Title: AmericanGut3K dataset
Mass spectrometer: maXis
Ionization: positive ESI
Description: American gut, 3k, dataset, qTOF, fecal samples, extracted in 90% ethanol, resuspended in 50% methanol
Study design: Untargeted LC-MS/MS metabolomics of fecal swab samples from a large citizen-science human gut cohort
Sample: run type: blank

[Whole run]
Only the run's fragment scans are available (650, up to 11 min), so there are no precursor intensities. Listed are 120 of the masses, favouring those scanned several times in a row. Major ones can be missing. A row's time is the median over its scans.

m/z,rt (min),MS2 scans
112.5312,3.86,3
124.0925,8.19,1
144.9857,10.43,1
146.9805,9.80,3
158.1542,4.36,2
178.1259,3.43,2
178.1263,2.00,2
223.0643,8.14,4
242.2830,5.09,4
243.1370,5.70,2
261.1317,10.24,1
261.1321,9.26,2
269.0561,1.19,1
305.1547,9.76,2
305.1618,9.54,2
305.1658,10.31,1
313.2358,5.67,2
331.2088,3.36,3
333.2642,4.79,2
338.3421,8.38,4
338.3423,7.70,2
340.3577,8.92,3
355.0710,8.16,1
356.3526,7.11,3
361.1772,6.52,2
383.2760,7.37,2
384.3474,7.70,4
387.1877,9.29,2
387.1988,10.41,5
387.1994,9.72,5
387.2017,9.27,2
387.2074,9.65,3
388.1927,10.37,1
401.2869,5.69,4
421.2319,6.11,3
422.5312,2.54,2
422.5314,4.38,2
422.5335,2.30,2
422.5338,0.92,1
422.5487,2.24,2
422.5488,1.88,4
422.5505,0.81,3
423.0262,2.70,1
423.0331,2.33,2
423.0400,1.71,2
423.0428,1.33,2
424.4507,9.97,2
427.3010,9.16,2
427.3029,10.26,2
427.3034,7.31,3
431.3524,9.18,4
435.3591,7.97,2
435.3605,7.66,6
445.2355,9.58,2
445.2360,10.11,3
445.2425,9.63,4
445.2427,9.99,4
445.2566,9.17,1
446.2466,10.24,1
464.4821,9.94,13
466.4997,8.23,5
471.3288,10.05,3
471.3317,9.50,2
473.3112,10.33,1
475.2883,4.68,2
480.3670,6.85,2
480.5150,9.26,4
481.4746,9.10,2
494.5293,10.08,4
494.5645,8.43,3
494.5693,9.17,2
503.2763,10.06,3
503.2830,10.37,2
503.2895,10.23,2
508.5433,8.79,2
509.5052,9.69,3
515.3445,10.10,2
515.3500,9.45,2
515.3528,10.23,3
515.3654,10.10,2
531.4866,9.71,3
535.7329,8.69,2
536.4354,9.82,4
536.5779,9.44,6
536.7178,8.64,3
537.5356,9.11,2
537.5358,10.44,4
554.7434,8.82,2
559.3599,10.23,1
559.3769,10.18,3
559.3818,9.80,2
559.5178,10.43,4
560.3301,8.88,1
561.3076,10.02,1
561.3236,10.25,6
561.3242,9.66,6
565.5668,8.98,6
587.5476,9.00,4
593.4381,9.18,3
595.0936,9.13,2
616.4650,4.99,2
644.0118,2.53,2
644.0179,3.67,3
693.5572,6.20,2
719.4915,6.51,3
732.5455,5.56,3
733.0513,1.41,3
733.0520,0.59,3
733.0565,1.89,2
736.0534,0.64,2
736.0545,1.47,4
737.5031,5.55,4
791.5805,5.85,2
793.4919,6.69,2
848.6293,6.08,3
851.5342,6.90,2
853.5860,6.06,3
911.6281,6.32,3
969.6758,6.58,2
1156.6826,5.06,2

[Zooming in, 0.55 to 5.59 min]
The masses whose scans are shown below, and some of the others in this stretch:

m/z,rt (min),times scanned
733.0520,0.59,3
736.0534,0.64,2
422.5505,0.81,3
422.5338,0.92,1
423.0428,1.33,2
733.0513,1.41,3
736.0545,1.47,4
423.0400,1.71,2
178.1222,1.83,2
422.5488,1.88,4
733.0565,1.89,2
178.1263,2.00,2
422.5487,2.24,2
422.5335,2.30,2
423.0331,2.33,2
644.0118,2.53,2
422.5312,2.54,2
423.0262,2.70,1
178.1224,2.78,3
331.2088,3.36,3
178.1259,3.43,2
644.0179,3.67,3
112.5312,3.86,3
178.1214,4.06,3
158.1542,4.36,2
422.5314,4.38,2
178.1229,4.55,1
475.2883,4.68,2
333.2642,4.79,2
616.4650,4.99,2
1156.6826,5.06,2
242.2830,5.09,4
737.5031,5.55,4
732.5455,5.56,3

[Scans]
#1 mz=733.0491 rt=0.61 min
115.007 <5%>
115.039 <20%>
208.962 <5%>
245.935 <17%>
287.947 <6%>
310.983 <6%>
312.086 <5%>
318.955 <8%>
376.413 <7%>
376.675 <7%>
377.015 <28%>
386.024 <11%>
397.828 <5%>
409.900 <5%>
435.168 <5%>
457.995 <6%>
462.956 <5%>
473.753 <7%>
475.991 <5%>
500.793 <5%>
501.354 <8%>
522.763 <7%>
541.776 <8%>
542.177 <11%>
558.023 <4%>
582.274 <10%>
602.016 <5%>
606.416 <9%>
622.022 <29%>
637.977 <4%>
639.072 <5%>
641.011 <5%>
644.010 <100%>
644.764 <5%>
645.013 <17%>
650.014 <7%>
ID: Small ions: 115.039 C5H7O3+. Tentative formulas, best first: C30H21O22+, score 0.16.

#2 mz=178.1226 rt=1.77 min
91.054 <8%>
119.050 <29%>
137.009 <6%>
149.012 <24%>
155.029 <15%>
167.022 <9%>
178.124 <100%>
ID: Losses from the precursor: C3H9N to 119.050. Small ions: 91.054 C7H7+. Often a marker: 91.054 (benzyl or tropylium); isomers are possible.

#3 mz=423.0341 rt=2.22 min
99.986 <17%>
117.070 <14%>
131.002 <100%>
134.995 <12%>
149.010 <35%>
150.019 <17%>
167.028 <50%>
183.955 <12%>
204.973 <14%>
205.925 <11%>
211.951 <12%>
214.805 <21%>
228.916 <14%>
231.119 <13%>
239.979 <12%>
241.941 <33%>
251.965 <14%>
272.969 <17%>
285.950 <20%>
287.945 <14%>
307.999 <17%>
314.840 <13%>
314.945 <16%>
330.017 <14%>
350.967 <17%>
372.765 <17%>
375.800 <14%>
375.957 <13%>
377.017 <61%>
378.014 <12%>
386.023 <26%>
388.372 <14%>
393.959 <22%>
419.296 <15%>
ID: Losses from the precursor: CH3NO to 378.014. Small ions: 117.070 C9H9+.

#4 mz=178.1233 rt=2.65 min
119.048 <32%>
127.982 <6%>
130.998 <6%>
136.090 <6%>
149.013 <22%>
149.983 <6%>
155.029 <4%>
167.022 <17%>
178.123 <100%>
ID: Ion formula C11H16NO+; adduct and structure open. This scan alone may not settle the call.

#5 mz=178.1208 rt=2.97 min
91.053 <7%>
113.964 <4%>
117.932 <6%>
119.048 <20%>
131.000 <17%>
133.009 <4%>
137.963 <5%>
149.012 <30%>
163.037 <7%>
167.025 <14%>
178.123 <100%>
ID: Losses from the precursor: C3H9N to 119.048. Small ions: 91.053 C7H7+. Often a marker: 91.053 (benzyl or tropylium); isomers are possible.

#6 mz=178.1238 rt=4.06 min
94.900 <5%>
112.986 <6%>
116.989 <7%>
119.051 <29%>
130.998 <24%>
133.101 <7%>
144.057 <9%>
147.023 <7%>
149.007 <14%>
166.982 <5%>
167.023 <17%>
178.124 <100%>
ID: Ion formula C11H16NO+; adduct and structure open. This scan alone may not settle the call.

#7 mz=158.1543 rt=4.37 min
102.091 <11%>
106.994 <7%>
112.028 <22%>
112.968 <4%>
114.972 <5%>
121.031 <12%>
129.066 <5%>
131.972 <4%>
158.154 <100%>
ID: Ion C9H20NO+, likely [M+H]+ of C9H19NO; structure open.

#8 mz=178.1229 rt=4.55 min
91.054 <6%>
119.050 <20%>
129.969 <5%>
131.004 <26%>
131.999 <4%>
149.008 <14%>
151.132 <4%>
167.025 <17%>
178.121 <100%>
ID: Losses from the precursor: C3H9N to 119.050. Small ions: 91.054 C7H7+. Often a marker: 91.054 (benzyl or tropylium); isomers are possible.

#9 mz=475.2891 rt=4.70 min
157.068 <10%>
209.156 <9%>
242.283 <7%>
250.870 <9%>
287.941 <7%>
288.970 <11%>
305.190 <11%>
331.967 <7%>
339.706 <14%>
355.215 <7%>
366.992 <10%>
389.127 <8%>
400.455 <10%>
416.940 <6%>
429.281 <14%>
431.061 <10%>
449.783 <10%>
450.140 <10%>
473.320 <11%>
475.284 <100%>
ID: Best ion formula, uncertain: C28H43O4S+. This scan alone may not settle the call.

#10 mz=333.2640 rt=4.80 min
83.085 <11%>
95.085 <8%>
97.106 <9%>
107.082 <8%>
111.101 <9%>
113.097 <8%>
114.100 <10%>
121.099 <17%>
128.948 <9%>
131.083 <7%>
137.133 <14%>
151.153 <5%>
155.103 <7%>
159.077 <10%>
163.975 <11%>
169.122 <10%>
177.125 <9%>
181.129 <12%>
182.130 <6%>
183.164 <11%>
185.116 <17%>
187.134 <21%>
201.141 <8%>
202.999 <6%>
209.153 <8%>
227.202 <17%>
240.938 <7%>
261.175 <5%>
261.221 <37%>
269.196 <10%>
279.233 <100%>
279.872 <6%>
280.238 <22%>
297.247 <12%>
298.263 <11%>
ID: Ion C18H37O5+, likely [M+H]+ of C18H36O5; structure open.

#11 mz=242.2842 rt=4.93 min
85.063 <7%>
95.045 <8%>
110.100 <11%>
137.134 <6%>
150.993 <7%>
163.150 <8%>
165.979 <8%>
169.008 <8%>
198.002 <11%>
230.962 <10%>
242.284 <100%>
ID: Best ion formula, uncertain: C16H36N+.

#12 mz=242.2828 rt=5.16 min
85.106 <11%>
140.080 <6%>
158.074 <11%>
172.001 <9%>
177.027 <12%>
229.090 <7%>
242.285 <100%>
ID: Ion formula C16H36N+; adduct and structure open. This scan alone may not settle the call.

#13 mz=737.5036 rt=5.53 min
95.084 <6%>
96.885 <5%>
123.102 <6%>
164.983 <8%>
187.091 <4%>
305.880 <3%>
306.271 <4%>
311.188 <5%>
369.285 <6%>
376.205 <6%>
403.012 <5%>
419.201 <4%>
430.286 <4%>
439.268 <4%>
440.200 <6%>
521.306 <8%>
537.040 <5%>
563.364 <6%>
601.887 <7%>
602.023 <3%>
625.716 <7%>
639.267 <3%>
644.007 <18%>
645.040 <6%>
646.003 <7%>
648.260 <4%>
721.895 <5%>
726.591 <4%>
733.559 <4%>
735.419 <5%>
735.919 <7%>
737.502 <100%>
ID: Best ion formula, uncertain: C36H74NaO13+. This ion alone may not settle the call.

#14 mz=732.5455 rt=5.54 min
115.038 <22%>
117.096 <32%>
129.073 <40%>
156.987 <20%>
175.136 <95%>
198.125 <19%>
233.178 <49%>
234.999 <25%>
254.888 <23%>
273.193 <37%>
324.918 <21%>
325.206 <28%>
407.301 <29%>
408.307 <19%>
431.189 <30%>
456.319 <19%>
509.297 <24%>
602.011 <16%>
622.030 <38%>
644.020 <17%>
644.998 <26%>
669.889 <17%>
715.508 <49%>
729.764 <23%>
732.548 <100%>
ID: Best ion formula, uncertain: C36H78NO13+. This scan alone may not settle the call.

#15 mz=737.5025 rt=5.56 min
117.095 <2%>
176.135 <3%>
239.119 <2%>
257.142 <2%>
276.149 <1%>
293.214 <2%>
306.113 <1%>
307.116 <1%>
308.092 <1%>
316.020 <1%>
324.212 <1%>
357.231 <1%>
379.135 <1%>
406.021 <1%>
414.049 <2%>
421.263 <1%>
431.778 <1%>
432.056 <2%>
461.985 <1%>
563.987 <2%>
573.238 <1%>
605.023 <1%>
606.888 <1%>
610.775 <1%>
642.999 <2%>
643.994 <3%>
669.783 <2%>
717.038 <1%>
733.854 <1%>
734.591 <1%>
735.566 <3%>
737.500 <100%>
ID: Best ion formula, uncertain: C36H74NaO13+. This ion alone may not settle the call.

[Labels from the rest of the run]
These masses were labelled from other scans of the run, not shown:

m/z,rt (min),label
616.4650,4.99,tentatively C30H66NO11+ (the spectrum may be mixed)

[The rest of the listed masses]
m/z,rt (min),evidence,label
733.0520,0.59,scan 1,unknown
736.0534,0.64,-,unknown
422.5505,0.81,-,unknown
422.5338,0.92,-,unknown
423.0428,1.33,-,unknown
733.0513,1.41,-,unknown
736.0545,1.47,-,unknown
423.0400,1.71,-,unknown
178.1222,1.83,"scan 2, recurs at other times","unknown (perhaps background, or a peak's tail)"
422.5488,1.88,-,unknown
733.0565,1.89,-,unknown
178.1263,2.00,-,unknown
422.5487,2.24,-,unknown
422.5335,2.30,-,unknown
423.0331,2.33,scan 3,unknown
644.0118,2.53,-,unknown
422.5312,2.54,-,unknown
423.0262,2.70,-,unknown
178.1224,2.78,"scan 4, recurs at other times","probably C11H16NO+ (perhaps background, or a peak's tail)"
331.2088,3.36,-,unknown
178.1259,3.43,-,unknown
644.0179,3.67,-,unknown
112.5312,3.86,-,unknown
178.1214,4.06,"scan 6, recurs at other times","probably C11H16NO+ (perhaps background, or a peak's tail)"
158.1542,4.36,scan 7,probably C9H19NO [M+H]+
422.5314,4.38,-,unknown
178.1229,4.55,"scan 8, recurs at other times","unknown (perhaps background, or a peak's tail)"
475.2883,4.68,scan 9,tentatively C28H43O4S+
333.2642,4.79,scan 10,probably C18H36O5 [M+H]+
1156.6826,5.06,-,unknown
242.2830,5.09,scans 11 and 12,tentatively C16H36N+
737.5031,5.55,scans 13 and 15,tentatively C36H74NaO13+
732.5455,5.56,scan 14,tentatively C36H78NO13+